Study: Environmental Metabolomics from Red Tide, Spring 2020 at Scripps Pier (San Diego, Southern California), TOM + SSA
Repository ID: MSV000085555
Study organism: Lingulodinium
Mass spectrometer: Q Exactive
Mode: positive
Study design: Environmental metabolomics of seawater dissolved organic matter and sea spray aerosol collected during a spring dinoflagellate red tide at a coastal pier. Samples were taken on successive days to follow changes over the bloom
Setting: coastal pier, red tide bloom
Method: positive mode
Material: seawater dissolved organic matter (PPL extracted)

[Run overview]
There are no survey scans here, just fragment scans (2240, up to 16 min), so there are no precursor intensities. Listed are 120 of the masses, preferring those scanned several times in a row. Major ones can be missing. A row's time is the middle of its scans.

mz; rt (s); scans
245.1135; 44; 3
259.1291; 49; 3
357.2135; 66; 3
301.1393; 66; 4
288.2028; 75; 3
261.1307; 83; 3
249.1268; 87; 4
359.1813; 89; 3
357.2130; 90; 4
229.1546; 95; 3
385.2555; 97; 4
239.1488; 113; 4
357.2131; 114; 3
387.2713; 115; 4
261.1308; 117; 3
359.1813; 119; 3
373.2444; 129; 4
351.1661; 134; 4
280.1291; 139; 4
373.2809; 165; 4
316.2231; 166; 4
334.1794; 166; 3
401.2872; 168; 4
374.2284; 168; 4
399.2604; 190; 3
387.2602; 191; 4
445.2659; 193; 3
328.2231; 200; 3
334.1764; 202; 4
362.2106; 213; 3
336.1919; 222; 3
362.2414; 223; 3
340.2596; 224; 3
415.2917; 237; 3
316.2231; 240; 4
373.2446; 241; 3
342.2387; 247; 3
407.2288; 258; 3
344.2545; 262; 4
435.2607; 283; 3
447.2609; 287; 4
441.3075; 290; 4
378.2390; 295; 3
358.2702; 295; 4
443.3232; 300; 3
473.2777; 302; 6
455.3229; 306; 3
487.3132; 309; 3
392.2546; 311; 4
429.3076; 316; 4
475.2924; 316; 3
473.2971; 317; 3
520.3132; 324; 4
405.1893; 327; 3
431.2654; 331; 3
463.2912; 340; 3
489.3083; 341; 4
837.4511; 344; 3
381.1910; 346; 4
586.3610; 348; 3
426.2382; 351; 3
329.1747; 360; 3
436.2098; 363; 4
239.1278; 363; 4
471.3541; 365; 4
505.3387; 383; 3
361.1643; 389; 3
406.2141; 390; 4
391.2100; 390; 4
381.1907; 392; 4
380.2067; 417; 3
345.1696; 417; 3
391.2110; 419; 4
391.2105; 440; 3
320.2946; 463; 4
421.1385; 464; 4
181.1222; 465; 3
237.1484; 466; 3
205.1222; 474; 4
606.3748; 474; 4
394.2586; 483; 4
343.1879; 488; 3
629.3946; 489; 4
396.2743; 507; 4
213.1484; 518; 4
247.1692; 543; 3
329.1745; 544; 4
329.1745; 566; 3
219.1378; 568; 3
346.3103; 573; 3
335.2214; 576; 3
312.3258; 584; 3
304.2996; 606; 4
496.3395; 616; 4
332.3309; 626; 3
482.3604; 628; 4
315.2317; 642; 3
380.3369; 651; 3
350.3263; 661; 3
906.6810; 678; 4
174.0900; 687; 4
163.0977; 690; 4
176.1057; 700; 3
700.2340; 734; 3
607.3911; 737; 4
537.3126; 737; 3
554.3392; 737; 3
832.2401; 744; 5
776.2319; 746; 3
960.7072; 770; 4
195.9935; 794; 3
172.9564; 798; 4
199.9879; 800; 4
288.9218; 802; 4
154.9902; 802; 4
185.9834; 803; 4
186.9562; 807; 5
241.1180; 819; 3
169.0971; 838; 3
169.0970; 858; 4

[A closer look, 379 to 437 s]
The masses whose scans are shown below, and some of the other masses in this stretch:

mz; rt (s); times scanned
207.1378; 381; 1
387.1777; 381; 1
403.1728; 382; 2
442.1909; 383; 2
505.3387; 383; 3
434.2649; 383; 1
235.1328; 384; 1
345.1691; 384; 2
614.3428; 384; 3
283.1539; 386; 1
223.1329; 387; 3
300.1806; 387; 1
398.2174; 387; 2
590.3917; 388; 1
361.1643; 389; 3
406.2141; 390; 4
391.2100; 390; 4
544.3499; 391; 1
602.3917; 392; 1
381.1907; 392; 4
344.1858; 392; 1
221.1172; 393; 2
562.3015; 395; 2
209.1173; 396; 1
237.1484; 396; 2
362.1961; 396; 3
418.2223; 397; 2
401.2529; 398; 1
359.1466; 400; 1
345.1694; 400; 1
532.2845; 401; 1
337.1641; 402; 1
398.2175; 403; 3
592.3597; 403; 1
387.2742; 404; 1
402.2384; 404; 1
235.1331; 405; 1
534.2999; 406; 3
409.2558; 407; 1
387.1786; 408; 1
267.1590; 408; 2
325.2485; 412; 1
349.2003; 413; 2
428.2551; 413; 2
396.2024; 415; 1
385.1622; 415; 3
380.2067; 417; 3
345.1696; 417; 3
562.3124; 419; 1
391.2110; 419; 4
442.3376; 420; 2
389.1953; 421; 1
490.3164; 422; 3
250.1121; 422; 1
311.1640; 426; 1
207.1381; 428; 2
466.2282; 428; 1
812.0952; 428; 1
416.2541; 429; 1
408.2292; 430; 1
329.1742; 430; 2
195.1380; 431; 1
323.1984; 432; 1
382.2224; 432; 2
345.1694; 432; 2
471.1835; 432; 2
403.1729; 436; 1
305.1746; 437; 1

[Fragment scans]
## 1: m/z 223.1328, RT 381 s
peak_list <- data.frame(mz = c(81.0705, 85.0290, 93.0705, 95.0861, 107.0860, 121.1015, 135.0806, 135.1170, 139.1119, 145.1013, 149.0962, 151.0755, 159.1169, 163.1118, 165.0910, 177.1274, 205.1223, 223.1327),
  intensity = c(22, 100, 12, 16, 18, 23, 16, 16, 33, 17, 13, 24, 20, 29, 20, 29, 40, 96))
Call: Likely formula C13H18O3 ([M+H]+, ion C13H19O3+). Confidence 0.85.
Peak formulas, by exact mass:
- 223.1327 C13H19O3+ precursor
- 205.1223 C13H17O2+ (loss of H2O)
- 177.1274 C12H17O+ (loss of CH2O2)
- 165.0910 C10H13O2+ (loss of C3H6O)
- 163.1118 C11H15O+ (loss of C2H4O2)
- 159.1169 C12H15+ (loss of CH2O2 + H2O)
- 151.0755 C9H11O2+ (loss of C4H8O)
- 149.0962 C10H13O+ (loss of C3H6O2)
- 145.1013 C11H13+ (loss of C2H6O3)
- 139.1119 C9H15O+ (loss of C4H4O2)
- 135.1170 C10H15+ (loss of C3H4O3)
- 135.0806 C9H11O+ (loss of C4H8O2)
- 121.1015 C9H13+ (loss of C4H6O3)
- 107.0860 C8H11+ (loss of C5H8O3)
- 95.0861 C7H11+ (loss of C6H8O3)
- 93.0705 C7H9+ (loss of C6H10O3)
- 85.0290 C4H5O2+ (loss of C9H14O)
- 81.0705 C6H9+ (loss of C7H10O3)

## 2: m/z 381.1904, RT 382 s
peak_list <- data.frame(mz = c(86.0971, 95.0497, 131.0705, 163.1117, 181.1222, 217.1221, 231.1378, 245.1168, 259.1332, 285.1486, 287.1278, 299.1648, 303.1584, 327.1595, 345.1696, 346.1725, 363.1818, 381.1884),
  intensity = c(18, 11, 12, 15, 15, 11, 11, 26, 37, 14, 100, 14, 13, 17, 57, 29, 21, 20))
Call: Best formula C20H28O7 as [M+H]+; not identified further.
Peak formulas, by exact mass:
- 381.1884 C20H29O7+ precursor
- 363.1818 C20H27O6+ (loss of H2O)
- 345.1696 C20H25O5+ (loss of 2 H2O)
- 327.1595 C20H23O4+ (loss of 3 H2O)
- 299.1648 C19H23O3+
- 287.1278 C17H19O4+
- 285.1486 C18H21O3+
- 259.1332 C16H19O3+ (loss of C4H10O4)
- 245.1168 C15H17O3+ (loss of C5H12O4)
- 231.1378 C15H19O2+ (loss of C5H10O5)
- 217.1221 C14H17O2+ (loss of C6H12O5)
- 181.1222 C11H17O2+
- 163.1117 C11H15O+
- 131.0705 C6H11O3+
- 95.0497 C6H7O+

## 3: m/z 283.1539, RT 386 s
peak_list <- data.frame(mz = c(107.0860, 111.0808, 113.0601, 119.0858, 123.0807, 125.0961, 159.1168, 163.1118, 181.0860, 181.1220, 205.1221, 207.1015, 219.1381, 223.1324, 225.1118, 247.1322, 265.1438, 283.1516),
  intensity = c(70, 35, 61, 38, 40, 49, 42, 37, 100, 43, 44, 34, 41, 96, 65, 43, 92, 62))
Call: Neutral losses: H2O to 265.1438, 2 H2O to 247.1322, C2H4O2 to 223.1324, CH2O2 + H2O to 219.1381. By mass alone: 163.1118 C11H15O+, 159.1168 C12H15+, 125.0961 C8H13O+, 123.0807 C8H11O+, 119.0858 C9H11+, 113.0601 C6H9O2+, 111.0808 C7H11O+, 107.0860 C8H11+. No confident formula. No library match.

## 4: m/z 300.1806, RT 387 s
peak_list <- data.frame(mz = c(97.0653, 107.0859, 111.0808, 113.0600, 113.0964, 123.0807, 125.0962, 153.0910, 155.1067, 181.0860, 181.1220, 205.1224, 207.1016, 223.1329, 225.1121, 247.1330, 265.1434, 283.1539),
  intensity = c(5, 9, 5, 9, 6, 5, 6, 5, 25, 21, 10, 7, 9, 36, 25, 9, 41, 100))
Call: Likely formula C15H22O5 ([M+NH4]+, ion C15H26NO5+). Confidence 0.99.
Peak formulas, by exact mass:
- 283.1539 C15H23O5+ (loss of NH3)
- 265.1434 C15H21O4+ (loss of H2O + NH3)
- 247.1330 C15H19O3+ (loss of 2 H2O + NH3)
- 225.1121 C12H17O4+ (loss of C3H9NO)
- 223.1329 C13H19O3+ (loss of C2H7NO2)
- 207.1016 C12H15O3+
- 205.1224 C13H17O2+
- 181.1220 C11H17O2+ (loss of C4H9NO3)
- 181.0860 C10H13O3+ (loss of C5H13NO2)
- 155.1067 C9H15O2+ (loss of C6H11NO3)
- 153.0910 C9H13O2+ (loss of C6H13NO3)
- 125.0962 C8H13O+ (loss of C7H13NO4)
- 123.0807 C8H11O+ (loss of C7H15NO4)
- 113.0964 C7H13O+ (loss of C8H13NO4)
- 113.0600 C6H9O2+ (loss of C9H17NO3)
- 111.0808 C7H11O+ (loss of C8H15NO4)
- 107.0859 C8H11+ (loss of C7H15NO5)
- 97.0653 C6H9O+

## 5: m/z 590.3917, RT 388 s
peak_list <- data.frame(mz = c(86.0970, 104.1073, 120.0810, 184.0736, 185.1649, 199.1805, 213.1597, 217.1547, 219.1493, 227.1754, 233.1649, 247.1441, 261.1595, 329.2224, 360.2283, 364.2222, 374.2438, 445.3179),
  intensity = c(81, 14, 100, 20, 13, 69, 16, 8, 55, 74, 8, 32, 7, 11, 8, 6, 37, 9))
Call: Likely formula C31H51N5O6 ([M+H]+, ion C31H52N5O6+). Confidence 1.00.
Peak formulas, by exact mass:
- 445.3179 C25H41N4O3+ (loss of C6H11NO3)
- 374.2438 C21H32N3O3+
- 360.2283 C20H30N3O3+
- 329.2224 C20H29N2O2+
- 261.1595 C15H21N2O2+
- 247.1441 C14H19N2O2+
- 233.1649 C14H21N2O+
- 227.1754 C12H23N2O2+
- 219.1493 C13H19N2O+
- 217.1547 C10H21N2O3+
- 213.1597 C11H21N2O2+
- 199.1805 C11H23N2O+
- 185.1649 C10H21N2O+
- 104.1073 C5H14NO+
- 86.0970 C5H12N+

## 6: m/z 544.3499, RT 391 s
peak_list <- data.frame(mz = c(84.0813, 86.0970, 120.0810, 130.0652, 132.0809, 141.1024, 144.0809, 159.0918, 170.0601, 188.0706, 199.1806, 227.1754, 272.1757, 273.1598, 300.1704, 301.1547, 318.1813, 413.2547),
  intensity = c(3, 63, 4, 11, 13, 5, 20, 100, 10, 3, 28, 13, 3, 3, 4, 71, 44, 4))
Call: Likely formula C29H45N5O5 ([M+H]+, ion C29H46N5O5+). Confidence 0.99. Likely class: Polypeptides.
Peak formulas, by exact mass:
- 318.1813 C17H24N3O3+
- 301.1547 C17H21N2O3+
- 227.1754 C12H23N2O2+
- 199.1806 C11H23N2O+
- 170.0601 C11H8NO+
- 159.0918 C10H11N2+
- 144.0809 C10H10N+
- 141.1024 C7H13N2O+
- 132.0809 C9H10N+
- 130.0652 C9H8N+
- 86.0970 C5H12N+

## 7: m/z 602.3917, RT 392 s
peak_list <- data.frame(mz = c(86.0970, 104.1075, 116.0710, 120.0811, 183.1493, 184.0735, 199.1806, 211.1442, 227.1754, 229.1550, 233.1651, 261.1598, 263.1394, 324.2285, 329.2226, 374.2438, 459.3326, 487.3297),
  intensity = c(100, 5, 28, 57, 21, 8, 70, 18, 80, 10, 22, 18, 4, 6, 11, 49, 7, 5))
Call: Likely formula C32H51N5O6 ([M+H]+, ion C32H52N5O6+). Confidence 0.99. Likely class: Polypeptides.
Peak formulas, by exact mass:
- 487.3297 C27H43N4O4+ (loss of C5H9NO2)
- 459.3326 C26H43N4O3+ (loss of C6H9NO3)
- 374.2438 C21H32N3O3+
- 329.2226 C20H29N2O2+
- 324.2285 C17H30N3O3+
- 263.1394 C14H19N2O3+
- 261.1598 C15H21N2O2+
- 233.1651 C14H21N2O+
- 229.1550 C11H21N2O3+
- 227.1754 C12H23N2O2+
- 211.1442 C11H19N2O2+
- 199.1806 C11H23N2O+
- 183.1493 C10H19N2O+
- 116.0710 C5H10NO2+
- 104.1075 C5H14NO+
- 86.0970 C5H12N+

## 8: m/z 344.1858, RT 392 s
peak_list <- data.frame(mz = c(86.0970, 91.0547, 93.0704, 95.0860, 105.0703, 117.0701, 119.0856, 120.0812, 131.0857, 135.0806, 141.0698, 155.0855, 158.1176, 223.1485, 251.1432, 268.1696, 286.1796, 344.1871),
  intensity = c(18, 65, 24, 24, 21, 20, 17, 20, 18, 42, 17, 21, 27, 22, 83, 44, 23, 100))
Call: Ion formula C20H26NO4+; adduct and structure open. Confidence 0.99.
Peak formulas, by exact mass:
- 344.1871 C20H26NO4+ precursor
- 268.1696 C18H22NO+ (loss of C2H4O3)
- 251.1432 C18H19O+ (loss of C2H7NO3)
- 223.1485 C17H19+ (loss of C3H7NO4)
- 158.1176 C8H16NO2+ (loss of C12H10O2)
- 155.0855 C12H11+ (loss of C8H15NO4)
- 141.0698 C11H9+
- 135.0806 C9H11O+
- 131.0857 C10H11+
- 119.0856 C9H11+
- 117.0701 C9H9+
- 105.0703 C8H9+
- 95.0860 C7H11+
- 93.0704 C7H9+
- 91.0547 C7H7+
- 86.0970 C5H12N+

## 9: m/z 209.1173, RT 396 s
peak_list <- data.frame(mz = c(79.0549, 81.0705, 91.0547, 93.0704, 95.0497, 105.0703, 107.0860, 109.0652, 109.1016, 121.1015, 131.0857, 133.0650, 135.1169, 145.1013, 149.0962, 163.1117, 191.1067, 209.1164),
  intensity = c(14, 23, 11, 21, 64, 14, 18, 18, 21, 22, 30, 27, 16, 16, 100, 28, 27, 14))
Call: Ion formula C12H17O3+; adduct and structure open. Confidence 1.00.
Peak formulas, by exact mass:
- 209.1164 C12H17O3+ precursor
- 191.1067 C12H15O2+ (loss of H2O)
- 163.1117 C11H15O+ (loss of CH2O2)
- 149.0962 C10H13O+ (loss of C2H4O2)
- 145.1013 C11H13+ (loss of CH2O2 + H2O)
- 135.1169 C10H15+ (loss of C2H2O3)
- 133.0650 C9H9O+ (loss of C3H8O2)
- 131.0857 C10H11+ (loss of C2H6O3)
- 121.1015 C9H13+ (loss of C3H4O3)
- 109.1016 C8H13+ (loss of C4H4O3)
- 109.0652 C7H9O+ (loss of C5H8O2)
- 107.0860 C8H11+ (loss of C4H6O3)
- 105.0703 C8H9+ (loss of C4H8O3)
- 95.0497 C6H7O+ (loss of C6H10O2)
- 93.0704 C7H9+ (loss of C5H8O3)
- 91.0547 C7H7+ (loss of C5H10O3)
- 81.0705 C6H9+ (loss of C6H8O3)
- 79.0549 C6H7+ (loss of C6H10O3)

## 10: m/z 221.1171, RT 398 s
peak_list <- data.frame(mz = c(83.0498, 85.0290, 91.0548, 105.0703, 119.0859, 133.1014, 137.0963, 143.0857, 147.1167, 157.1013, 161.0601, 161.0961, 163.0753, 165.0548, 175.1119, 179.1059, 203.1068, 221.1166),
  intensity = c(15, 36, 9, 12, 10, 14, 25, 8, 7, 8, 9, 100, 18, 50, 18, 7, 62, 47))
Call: Ion formula C13H17O3+; adduct and structure open. Confidence 1.00.
Peak formulas, by exact mass:
- 221.1166 C13H17O3+ precursor
- 203.1068 C13H15O2+ (loss of H2O)
- 175.1119 C12H15O+ (loss of CH2O2)
- 165.0548 C9H9O3+ (loss of C4H8)
- 163.0753 C10H11O2+ (loss of C3H6O)
- 161.0961 C11H13O+ (loss of C2H4O2)
- 161.0601 C10H9O2+ (loss of C3H8O)
- 157.1013 C12H13+ (loss of CH2O2 + H2O)
- 147.1167 C11H15+ (loss of C2H2O3)
- 143.0857 C11H11+ (loss of C2H6O3)
- 137.0963 C9H13O+ (loss of C4H4O2)
- 133.1014 C10H13+ (loss of C3H4O3)
- 119.0859 C9H11+ (loss of C4H6O3)
- 105.0703 C8H9+ (loss of C5H8O3)
- 91.0548 C7H7+ (loss of C6H10O3)
- 85.0290 C4H5O2+ (loss of C9H12O)
- 83.0498 C5H7O+ (loss of C8H10O2)

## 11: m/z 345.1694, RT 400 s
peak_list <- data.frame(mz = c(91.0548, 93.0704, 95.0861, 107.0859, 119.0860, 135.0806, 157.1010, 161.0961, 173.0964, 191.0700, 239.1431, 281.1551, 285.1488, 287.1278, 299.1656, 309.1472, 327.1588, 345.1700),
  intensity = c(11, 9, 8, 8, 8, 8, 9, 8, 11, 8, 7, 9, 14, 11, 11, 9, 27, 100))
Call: Ion formula C20H25O5+; adduct and structure open. Confidence 1.00.
Peak formulas, by exact mass:
- 345.1700 C20H25O5+ precursor
- 327.1588 C20H23O4+ (loss of H2O)
- 299.1656 C19H23O3+ (loss of CH2O2)
- 287.1278 C17H19O4+ (loss of C3H6O)
- 285.1488 C18H21O3+ (loss of C2H4O2)
- 281.1551 C19H21O2+ (loss of CH2O2 + H2O)
- 239.1431 C17H19O+ (loss of C3H6O4)
- 191.0700 C11H11O3+ (loss of C9H14O2)
- 173.0964 C12H13O+ (loss of C8H12O4)
- 161.0961 C11H13O+ (loss of C9H12O4)
- 157.1010 C12H13+ (loss of C8H12O5)
- 135.0806 C9H11O+
- 119.0860 C9H11+
- 107.0859 C8H11+
- 95.0861 C7H11+
- 93.0704 C7H9+
- 91.0548 C7H7+

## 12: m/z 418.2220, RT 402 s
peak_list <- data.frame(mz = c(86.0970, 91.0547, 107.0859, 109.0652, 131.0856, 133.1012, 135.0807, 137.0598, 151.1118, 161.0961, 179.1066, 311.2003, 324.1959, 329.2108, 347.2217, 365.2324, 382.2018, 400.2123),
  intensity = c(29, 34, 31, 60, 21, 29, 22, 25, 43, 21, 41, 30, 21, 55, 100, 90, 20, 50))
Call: Neutral losses: H2O to 400.2123, 2 H2O to 382.2018. By mass alone: 151.1118 C10H15O+, 135.0807 C9H11O+, 133.1012 C10H13+, 131.0856 C10H11+, 109.0652 C7H9O+, 107.0859 C8H11+, 91.0547 C7H7+, 86.0970 C5H12N+. Commonly read as 91.0547 (benzyl or tropylium), 86.0970 (leucine or isoleucine immonium), though other structures fit. No confident formula. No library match.

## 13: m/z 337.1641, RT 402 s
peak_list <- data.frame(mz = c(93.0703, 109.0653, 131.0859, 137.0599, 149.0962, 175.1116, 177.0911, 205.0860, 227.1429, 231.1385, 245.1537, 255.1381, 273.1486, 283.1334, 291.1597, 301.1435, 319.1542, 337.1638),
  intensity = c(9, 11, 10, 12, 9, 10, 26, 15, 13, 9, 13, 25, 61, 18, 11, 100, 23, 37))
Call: Level 3: related to the [M+H]+ ion of Artemisitene, C=C1C(=O)OC2OC3(C)CCC4C(C)CCC1C24OO3, with +C3H4O (+56.0262 Da). (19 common, 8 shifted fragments) Likely C18H24O6, observed as [M+H]+. The formula is firmer than the structure.
Peak formulas, by exact mass:
- 337.1638 C18H25O6+ precursor
- 319.1542 C18H23O5+ (loss of H2O)
- 301.1435 C18H21O4+ (loss of 2 H2O)
- 283.1334 C18H19O3+ (loss of 3 H2O)
- 273.1486 C17H21O3+ (loss of CH2O2 + H2O)
- 255.1381 C17H19O2+
- 245.1537 C16H21O2+ (loss of C2H4O4)
- 231.1385 C15H19O2+ (loss of C3H6O4)
- 227.1429 C16H19O+ (loss of C2H6O5)
- 205.0860 C12H13O3+ (loss of C6H12O3)
- 177.0911 C11H13O2+ (loss of C7H12O4)
- 175.1116 C12H15O+ (loss of C6H10O5)
- 149.0962 C10H13O+ (loss of C8H12O5)
- 131.0859 C10H11+
- 93.0703 C7H9+

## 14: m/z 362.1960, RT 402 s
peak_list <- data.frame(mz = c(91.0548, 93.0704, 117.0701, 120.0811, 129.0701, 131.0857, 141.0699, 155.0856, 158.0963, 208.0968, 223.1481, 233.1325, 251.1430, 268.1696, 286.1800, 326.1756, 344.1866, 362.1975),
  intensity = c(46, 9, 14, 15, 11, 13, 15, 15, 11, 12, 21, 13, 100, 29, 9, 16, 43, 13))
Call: Ion formula C20H28NO5+; adduct and structure open. Confidence 1.00.
Peak formulas, by exact mass:
- 362.1975 C20H28NO5+ precursor
- 344.1866 C20H26NO4+ (loss of H2O)
- 326.1756 C20H24NO3+ (loss of 2 H2O)
- 286.1800 C18H24NO2+ (loss of C2H4O3)
- 268.1696 C18H22NO+ (loss of C2H6O4)
- 251.1430 C18H19O+
- 233.1325 C18H17+
- 223.1481 C17H19+ (loss of C3H9NO5)
- 208.0968 C11H14NO3+ (loss of C9H14O2)
- 158.0963 C11H12N+
- 155.0856 C12H11+
- 141.0699 C11H9+
- 131.0857 C10H11+
- 129.0701 C10H9+
- 117.0701 C9H9+
- 93.0704 C7H9+
- 91.0548 C7H7+

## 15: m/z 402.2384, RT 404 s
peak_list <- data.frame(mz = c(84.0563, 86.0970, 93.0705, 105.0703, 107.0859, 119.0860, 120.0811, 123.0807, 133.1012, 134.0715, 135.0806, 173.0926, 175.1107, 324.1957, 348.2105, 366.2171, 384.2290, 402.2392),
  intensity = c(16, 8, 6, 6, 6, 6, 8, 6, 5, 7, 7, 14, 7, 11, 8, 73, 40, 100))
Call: Best ion formula, uncertain: C22H32N3O4+. Confidence 0.79.
Peak formulas, by exact mass:
- 402.2392 C22H32N3O4+ precursor
- 384.2290 C22H30N3O3+ (loss of H2O)
- 366.2171 C22H28N3O2+ (loss of 2 H2O)
- 324.1957 C21H26NO2+ (loss of CH6N2O2)
- 173.0926 C7H13N2O3+
- 135.0806 C9H11O+
- 134.0715 C7H8N3+
- 133.1012 C10H13+
- 123.0807 C8H11O+
- 119.0860 C9H11+
- 107.0859 C8H11+
- 105.0703 C8H9+
- 93.0705 C7H9+
- 86.0970 C5H12N+
- 84.0563 C3H6N3+

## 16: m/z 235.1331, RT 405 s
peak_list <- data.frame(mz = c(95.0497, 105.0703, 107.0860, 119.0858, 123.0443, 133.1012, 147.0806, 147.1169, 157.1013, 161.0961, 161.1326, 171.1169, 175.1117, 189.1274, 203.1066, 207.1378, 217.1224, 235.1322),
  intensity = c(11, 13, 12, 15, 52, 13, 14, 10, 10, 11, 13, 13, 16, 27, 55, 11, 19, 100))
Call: Ion formula C14H19O3+; adduct and structure open. Confidence 1.00.
Peak formulas, by exact mass:
- 235.1322 C14H19O3+ precursor
- 217.1224 C14H17O2+ (loss of H2O)
- 207.1378 C13H19O2+ (loss of CO)
- 203.1066 C13H15O2+ (loss of CH4O)
- 189.1274 C13H17O+ (loss of CH2O2)
- 175.1117 C12H15O+ (loss of C2H4O2)
- 171.1169 C13H15+ (loss of CH2O2 + H2O)
- 161.1326 C12H17+ (loss of C2H2O3)
- 161.0961 C11H13O+ (loss of C3H6O2)
- 157.1013 C12H13+ (loss of C2H6O3)
- 147.1169 C11H15+ (loss of C3H4O3)
- 147.0806 C10H11O+ (loss of C4H8O2)
- 133.1012 C10H13+ (loss of C4H6O3)
- 123.0443 C7H7O2+ (loss of C7H12O)
- 119.0858 C9H11+ (loss of C5H8O3)
- 107.0860 C8H11+ (loss of C6H8O3)
- 105.0703 C8H9+ (loss of C6H10O3)
- 95.0497 C6H7O+ (loss of C8H12O2)

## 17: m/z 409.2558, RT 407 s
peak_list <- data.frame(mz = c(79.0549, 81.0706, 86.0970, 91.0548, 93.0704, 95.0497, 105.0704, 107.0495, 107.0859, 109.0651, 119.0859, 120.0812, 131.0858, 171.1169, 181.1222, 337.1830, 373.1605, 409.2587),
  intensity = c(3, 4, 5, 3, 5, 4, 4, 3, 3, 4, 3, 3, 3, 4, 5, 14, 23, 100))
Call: By mass alone: 171.1169 C13H15+, 131.0858 C10H11+, 119.0859 C9H11+, 109.0651 C7H9O+, 107.0859 C8H11+, 107.0495 C7H7O+, 105.0704 C8H9+, 95.0497 C6H7O+, 93.0704 C7H9+, 91.0548 C7H7+, 86.0970 C5H12N+. Commonly read as 86.0970 (leucine or isoleucine immonium), though other structures fit. No confident formula. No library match.

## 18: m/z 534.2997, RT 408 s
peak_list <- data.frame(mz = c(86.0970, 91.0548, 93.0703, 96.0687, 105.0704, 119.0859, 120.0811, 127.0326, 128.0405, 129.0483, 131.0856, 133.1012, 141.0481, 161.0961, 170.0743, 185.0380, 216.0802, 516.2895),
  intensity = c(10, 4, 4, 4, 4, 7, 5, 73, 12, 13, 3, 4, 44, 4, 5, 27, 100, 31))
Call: Neutral losses: H2O to 516.2895. Ranked ion formulas (unconfirmed): C28H44N3O5S+ 0.82. If right, neutral C28H43N3O5S, [M+H]+. Assuming C28H44N3O5S+: assigned product ions: 516.2895 C28H42N3O4S+, 170.0743 C7H12N3S+, 161.0961 C11H13O+, 141.0481 C6H9N2S+, 129.0483 C5H9N2S+, 127.0326 C5H7N2S+, 119.0859 C9H11+, 91.0548 C7H7+, 86.0970 C5H12N+. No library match.

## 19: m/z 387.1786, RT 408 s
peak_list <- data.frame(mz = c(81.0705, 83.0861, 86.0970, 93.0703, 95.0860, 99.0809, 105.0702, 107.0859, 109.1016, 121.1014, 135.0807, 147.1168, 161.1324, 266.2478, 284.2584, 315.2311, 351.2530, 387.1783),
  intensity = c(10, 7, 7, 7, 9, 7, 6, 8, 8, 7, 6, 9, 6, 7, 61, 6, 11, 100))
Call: By mass alone: 161.1324 C12H17+, 147.1168 C11H15+, 135.0807 C9H11O+, 121.1014 C9H13+, 109.1016 C8H13+, 107.0859 C8H11+, 105.0702 C8H9+, 99.0809 C6H11O+, 95.0860 C7H11+, 93.0703 C7H9+, 86.0970 C5H12N+, 83.0861 C6H11+, 81.0705 C6H9+. No confident formula. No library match.

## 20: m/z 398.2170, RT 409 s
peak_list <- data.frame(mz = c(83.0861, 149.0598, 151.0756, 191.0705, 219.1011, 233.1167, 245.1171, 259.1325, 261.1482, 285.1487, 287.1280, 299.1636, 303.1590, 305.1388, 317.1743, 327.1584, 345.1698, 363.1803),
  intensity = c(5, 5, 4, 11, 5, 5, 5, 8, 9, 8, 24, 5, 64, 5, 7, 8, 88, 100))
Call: Likely formula C20H28O7 ([M+NH4]+, ion C20H32NO7+). Confidence 0.97.
Peak formulas, by exact mass:
- 363.1803 C20H27O6+ (loss of H2O + NH3)
- 345.1698 C20H25O5+ (loss of 2 H2O + NH3)
- 317.1743 C19H25O4+
- 305.1388 C17H21O5+
- 303.1590 C18H23O4+
- 287.1280 C17H19O4+
- 285.1487 C18H21O3+
- 261.1482 C16H21O3+ (loss of C4H11NO4)
- 233.1167 C14H17O3+ (loss of C6H15NO4)
- 219.1011 C13H15O3+ (loss of C7H17NO4)
- 191.0705 C11H11O3+
- 151.0756 C9H11O2+
- 149.0598 C9H9O2+
- 83.0861 C6H11+

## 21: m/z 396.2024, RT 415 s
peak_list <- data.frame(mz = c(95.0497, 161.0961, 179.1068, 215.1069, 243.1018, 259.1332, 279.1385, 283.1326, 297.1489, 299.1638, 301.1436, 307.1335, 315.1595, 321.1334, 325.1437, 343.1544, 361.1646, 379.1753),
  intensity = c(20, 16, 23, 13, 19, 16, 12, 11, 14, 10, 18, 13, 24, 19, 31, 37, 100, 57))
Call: Likely formula C20H26O7 ([M+NH4]+, ion C20H30NO7+). Confidence 0.99.
Peak formulas, by exact mass:
- 379.1753 C20H27O7+ (loss of NH3)
- 361.1646 C20H25O6+ (loss of H2O + NH3)
- 343.1544 C20H23O5+ (loss of 2 H2O + NH3)
- 325.1437 C20H21O4+
- 321.1334 C17H21O6+ (loss of C3H9NO)
- 315.1595 C19H23O4+
- 307.1335 C20H19O3+
- 301.1436 C18H21O4+
- 299.1638 C19H23O3+
- 297.1489 C19H21O3+
- 283.1326 C18H19O3+
- 279.1385 C19H19O2+
- 259.1332 C16H19O3+ (loss of C4H11NO4)
- 215.1069 C14H15O2+ (loss of C6H15NO5)
- 179.1068 C11H15O2+
- 161.0961 C11H13O+
- 95.0497 C6H7O+

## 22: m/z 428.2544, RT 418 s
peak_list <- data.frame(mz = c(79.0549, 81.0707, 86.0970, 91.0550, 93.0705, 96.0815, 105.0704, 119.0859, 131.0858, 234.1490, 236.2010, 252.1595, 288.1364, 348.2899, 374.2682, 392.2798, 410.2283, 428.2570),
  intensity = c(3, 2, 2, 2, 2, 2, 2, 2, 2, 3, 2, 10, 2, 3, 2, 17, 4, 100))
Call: Neutral losses: HCl to 392.2798, HPO3 to 348.2899. By mass alone: 131.0858 C10H11+, 119.0859 C9H11+, 105.0704 C8H9+, 96.0815 C6H10N+, 93.0705 C7H9+, 86.0970 C5H12N+. No confident formula. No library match.

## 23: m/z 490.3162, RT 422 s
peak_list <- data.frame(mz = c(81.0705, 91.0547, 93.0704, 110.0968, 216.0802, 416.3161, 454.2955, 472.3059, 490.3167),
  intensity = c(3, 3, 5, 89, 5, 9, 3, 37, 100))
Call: Ion formula C28H44NO6+; adduct and structure open. Confidence 1.00.
Peak formulas, by exact mass:
- 490.3167 C28H44NO6+ precursor
- 472.3059 C28H42NO5+ (loss of H2O)
- 416.3161 C26H42NO3+ (loss of C2H2O3)
- 216.0802 C16H10N+
- 110.0968 C7H12N+
- 93.0704 C7H9+

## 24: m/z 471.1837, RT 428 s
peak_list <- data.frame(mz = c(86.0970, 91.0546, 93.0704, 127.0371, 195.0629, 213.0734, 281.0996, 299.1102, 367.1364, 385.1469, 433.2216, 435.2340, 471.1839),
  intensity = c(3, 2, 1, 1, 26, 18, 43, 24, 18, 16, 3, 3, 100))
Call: [M+Na]+ of C20H32O11, probably CC(O)CC(=O)OC(C)CC(=O)OC(C)CC(=O)OC(C)CC(=O)OC(C)CC(=O)O. Confidence 0.77. Likely class: Carboxylic acids and derivatives.
Structure candidates for C20H32O11 [M+Na]+, most likely first:
- CC(O)CC(=O)OC(C)CC(=O)OC(C)CC(=O)OC(C)CC(=O)OC(C)CC(=O)O (0.77)
- not listed (0.23)
Peak formulas, by exact mass:
- 471.1839 C20H32NaO11+ precursor
- 385.1469 C16H26NaO9+ (loss of C4H6O2)
- 367.1364 C16H24NaO8+ (loss of C4H8O3)
- 299.1102 C12H20NaO7+ (loss of C8H12O4)
- 281.0996 C12H18NaO6+ (loss of C8H14O5)
- 213.0734 C8H14NaO5+
- 195.0629 C8H12NaO4+

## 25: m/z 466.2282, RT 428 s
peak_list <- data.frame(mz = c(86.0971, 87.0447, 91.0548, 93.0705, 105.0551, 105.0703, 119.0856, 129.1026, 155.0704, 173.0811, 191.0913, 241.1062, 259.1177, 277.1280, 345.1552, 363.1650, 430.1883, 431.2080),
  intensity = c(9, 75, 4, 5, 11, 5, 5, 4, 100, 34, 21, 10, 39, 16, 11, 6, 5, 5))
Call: Appears at about the same time as scan 24, and the two masses fit one molecule, C20H32O11, as [M+Na]+ there and [M+NH4]+ here. So this ion is probably C20H36NO11+.
Peak formulas, by exact mass:
- 363.1650 C16H27O9+ (loss of C4H9NO2)
- 345.1552 C16H25O8+ (loss of C4H11NO3)
- 277.1280 C12H21O7+ (loss of C8H15NO4)
- 259.1177 C12H19O6+
- 191.0913 C8H15O5+
- 173.0811 C8H13O4+
- 155.0704 C8H11O3+
- 119.0856 C9H11+
- 105.0703 C8H9+
- 105.0551 C4H9O3+
- 93.0705 C7H9+
- 91.0548 C7H7+
- 87.0447 C4H7O2+

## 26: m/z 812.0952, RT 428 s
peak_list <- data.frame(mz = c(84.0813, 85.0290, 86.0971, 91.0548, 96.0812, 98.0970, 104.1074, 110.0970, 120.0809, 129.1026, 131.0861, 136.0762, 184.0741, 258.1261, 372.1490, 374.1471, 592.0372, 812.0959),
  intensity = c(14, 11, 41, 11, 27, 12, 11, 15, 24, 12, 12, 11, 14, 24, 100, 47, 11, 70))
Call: By mass alone: 136.0762 C8H10NO+, 131.0861 C10H11+, 110.0970 C7H12N+, 104.1074 C5H14NO+, 98.0970 C6H12N+, 96.0812 C6H10N+, 91.0548 C7H7+, 86.0971 C5H12N+, 85.0290 C4H5O2+, 84.0813 C5H10N+. No confident formula. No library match.

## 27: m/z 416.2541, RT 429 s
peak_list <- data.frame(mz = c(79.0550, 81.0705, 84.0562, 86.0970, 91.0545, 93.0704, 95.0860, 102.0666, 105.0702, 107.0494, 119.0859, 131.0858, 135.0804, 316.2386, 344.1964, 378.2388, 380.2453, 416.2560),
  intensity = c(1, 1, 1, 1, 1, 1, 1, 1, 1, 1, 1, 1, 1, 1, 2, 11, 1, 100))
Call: Ranked ion formulas (unconfirmed): C23H34N3O4+ 0.67. If right, neutral C23H33N3O4, [M+H]+. Assuming C23H34N3O4+: assigned product ions: 378.2388 C20H32N3O4+, 344.1964 C19H26N3O3+, 316.2386 C19H30N3O+, 135.0804 C9H11O+, 131.0858 C10H11+, 119.0859 C9H11+, 107.0494 C7H7O+, 105.0702 C8H9+, 102.0666 C3H8N3O+, 95.0860 C7H11+, 93.0704 C7H9+, 91.0545 C7H7+, 86.0970 C5H12N+, 84.0562 C3H6N3+, 81.0705 C6H9+, 79.0550 C6H7+. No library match.

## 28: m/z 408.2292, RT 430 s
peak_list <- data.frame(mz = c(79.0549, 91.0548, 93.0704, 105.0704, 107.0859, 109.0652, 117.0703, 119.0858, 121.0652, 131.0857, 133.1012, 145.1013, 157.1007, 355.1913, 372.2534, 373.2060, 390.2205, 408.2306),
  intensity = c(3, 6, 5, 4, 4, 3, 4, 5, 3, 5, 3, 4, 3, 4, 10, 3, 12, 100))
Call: Neutral losses: H2O to 390.2205, HCl to 372.2534. By mass alone: 145.1013 C11H13+, 133.1012 C10H13+, 131.0857 C10H11+, 121.0652 C8H9O+, 119.0858 C9H11+, 117.0703 C9H9+, 109.0652 C7H9O+, 107.0859 C8H11+, 105.0704 C8H9+, 93.0704 C7H9+, 91.0548 C7H7+. Commonly read as 91.0548 (benzyl or tropylium), though other structures fit. No confident formula. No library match.

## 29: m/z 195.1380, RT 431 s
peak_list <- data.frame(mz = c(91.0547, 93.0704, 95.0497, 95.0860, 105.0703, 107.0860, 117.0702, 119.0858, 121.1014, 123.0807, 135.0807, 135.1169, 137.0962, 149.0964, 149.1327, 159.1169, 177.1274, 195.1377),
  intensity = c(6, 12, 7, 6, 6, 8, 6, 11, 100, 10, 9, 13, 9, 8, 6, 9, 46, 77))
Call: Ion formula C12H19O2+; adduct and structure open. Confidence 1.00.
Peak formulas, by exact mass:
- 195.1377 C12H19O2+ precursor
- 177.1274 C12H17O+ (loss of H2O)
- 159.1169 C12H15+ (loss of 2 H2O)
- 149.1327 C11H17+ (loss of CH2O2)
- 149.0964 C10H13O+ (loss of C2H6O)
- 137.0962 C9H13O+ (loss of C3H6O)
- 135.1169 C10H15+ (loss of C2H4O2)
- 135.0807 C9H11O+ (loss of C3H8O)
- 123.0807 C8H11O+ (loss of C4H8O)
- 121.1014 C9H13+ (loss of C3H6O2)
- 119.0858 C9H11+ (loss of C3H8O2)
- 117.0702 C9H9+
- 107.0860 C8H11+ (loss of C4H8O2)
- 105.0703 C8H9+ (loss of C4H10O2)
- 95.0860 C7H11+ (loss of C5H8O2)
- 95.0497 C6H7O+ (loss of C6H12O)
- 93.0704 C7H9+ (loss of C5H10O2)
- 91.0547 C7H7+ (loss of C5H12O2)

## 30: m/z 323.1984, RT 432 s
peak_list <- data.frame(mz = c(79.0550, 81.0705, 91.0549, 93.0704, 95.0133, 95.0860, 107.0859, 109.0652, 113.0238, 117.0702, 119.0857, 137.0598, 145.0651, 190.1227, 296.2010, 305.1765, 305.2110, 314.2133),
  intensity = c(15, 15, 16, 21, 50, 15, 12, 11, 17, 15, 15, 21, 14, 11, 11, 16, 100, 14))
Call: Best ion formula, uncertain: C20H28NaO2+. Confidence 0.68.
Structure candidates for C20H28O2 [M+Na]+, most likely first:
- Methandrostenolone, CC12C=CC(=O)C=C1CCC1C2CCC2(C)C1CCC2(C)O (0.08)
- Etynodiol, C#CC1(O)CCC2C3CCC4=CC(O)CCC4C3CCC21C (0.05)
- not listed (0.87)
Peak formulas, by exact mass:
- 145.0651 C10H9O+ (loss of C10H19NaO)
- 137.0598 C8H9O2+ (loss of C12H19Na)
- 119.0857 C9H11+
- 117.0702 C9H9+
- 109.0652 C7H9O+
- 107.0859 C8H11+
- 95.0860 C7H11+
- 95.0133 C5H3O2+
- 93.0704 C7H9+
- 91.0549 C7H7+
- 81.0705 C6H9+
- 79.0550 C6H7+

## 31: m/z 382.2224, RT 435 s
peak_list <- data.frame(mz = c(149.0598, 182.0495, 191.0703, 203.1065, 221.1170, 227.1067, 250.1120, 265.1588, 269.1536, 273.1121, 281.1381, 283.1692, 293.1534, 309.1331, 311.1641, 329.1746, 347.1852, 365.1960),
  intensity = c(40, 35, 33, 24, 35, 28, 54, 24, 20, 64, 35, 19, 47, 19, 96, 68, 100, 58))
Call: Likely formula C20H28O6 ([M+NH4]+, ion C20H32NO6+). Confidence 0.99.
Peak formulas, by exact mass:
- 365.1960 C20H29O6+ (loss of NH3)
- 347.1852 C20H27O5+ (loss of H2O + NH3)
- 329.1746 C20H25O4+ (loss of 2 H2O + NH3)
- 311.1641 C20H23O3+
- 309.1331 C16H21O6+ (loss of C4H11N)
- 293.1534 C20H21O2+
- 283.1692 C19H23O2+
- 281.1381 C15H21O5+ (loss of C5H11NO)
- 269.1536 C18H21O2+
- 265.1588 C19H21O+
- 221.1170 C13H17O3+ (loss of C7H15NO3)
- 203.1065 C13H15O2+ (loss of C7H17NO4)
- 191.0703 C11H11O3+ (loss of C9H21NO3)
- 149.0598 C9H9O2+

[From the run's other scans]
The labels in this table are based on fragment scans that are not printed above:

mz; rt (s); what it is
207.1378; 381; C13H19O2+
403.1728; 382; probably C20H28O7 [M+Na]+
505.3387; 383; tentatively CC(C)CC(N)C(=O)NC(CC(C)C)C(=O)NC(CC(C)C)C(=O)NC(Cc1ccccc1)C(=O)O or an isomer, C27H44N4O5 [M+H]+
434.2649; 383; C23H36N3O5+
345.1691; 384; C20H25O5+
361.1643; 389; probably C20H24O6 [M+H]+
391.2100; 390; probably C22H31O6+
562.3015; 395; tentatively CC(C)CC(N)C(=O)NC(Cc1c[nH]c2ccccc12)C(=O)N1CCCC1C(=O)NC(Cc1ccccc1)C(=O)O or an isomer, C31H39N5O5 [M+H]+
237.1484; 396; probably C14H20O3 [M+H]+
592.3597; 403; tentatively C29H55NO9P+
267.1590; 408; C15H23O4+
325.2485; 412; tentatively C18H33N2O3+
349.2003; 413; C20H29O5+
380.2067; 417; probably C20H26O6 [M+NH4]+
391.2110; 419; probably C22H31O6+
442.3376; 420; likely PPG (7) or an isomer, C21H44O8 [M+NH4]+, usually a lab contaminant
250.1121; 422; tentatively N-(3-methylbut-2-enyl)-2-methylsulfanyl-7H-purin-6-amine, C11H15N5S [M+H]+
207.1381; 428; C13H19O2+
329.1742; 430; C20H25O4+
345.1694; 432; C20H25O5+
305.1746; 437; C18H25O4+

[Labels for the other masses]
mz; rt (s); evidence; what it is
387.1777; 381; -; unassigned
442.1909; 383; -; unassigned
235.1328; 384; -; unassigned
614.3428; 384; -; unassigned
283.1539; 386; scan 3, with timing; probably [M+H]+ of the molecule that gives 300.1806 (C15H22O5)
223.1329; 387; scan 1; probably C13H18O3 [M+H]+
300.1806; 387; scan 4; probably C15H22O5 [M+NH4]+
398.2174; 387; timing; probably [M+NH4]+ of the molecule that gives 381.1907 (C20H28O7)
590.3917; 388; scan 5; probably C31H51N5O6 [M+H]+
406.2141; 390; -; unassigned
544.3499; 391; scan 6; probably C29H45N5O5 [M+H]+
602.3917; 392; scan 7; probably C32H51N5O6 [M+H]+
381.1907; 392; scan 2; probably C20H28O7 [M+H]+
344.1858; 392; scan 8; C20H26NO4+
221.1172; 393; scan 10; C13H17O3+
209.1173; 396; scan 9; C12H17O3+
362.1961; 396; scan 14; C20H28NO5+
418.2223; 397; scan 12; unassigned
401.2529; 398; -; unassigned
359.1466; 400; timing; probably [M+Na]+ of the molecule that gives 337.1641 (C18H24O6)
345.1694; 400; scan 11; C20H25O5+
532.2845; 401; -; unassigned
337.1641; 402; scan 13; probably C18H24O6 [M+H]+
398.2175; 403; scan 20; probably C20H28O7 [M+NH4]+
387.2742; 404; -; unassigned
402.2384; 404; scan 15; tentatively C22H32N3O4+
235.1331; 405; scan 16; C14H19O3+
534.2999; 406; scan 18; unassigned
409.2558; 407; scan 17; unassigned
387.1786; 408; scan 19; unassigned
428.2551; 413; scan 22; unassigned
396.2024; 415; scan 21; probably C20H26O7 [M+NH4]+
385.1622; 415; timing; probably [M+Na]+ of the molecule that gives 380.2067 (C20H26O6)
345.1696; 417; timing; probably [M+H-H2O]+ of the molecule that gives 380.2067 (C20H26O6)
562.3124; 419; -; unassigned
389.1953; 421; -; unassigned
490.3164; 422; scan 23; C28H44NO6+
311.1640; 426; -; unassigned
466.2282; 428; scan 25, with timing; probably [M+NH4]+ of the molecule that gives 471.1835 (C20H32O11)
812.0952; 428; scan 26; unassigned
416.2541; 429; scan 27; unassigned
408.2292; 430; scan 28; unassigned
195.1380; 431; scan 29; C12H19O2+
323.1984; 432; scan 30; tentatively C20H28NaO2+
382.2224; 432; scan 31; probably C20H28O6 [M+NH4]+
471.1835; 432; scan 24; likely CC(O)CC(=O)OC(C)CC(=O)OC(C)CC(=O)OC(C)CC(=O)OC(C)CC(=O)O, C20H32O11 [M+Na]+
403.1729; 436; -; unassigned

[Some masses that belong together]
- At 387 s, 2 masses probably come from one molecule, C15H22O5: 300.1806 [M+NH4]+ and 283.1539 [M+H]+.
- At 392 s, 2 masses probably come from one molecule, C20H28O7: 381.1907 [M+H]+ and 398.2174 [M+NH4]+.
- At 402 s, 2 masses probably come from one molecule, C18H24O6: 337.1641 [M+H]+ and 359.1466 [M+Na]+.
- At 417 s, 3 masses probably come from one molecule, C20H26O6: 380.2067 [M+NH4]+, 385.1622 [M+Na]+ and 345.1696 [M+H-H2O]+.
- At 432 s, 2 masses probably come from one molecule, likely CC(O)CC(=O)OC(C)CC(=O)OC(C)CC(=O)OC(C)CC(=O)OC(C)CC(=O)O (C20H32O11): 471.1835 [M+Na]+ and 466.2282 [M+NH4]+.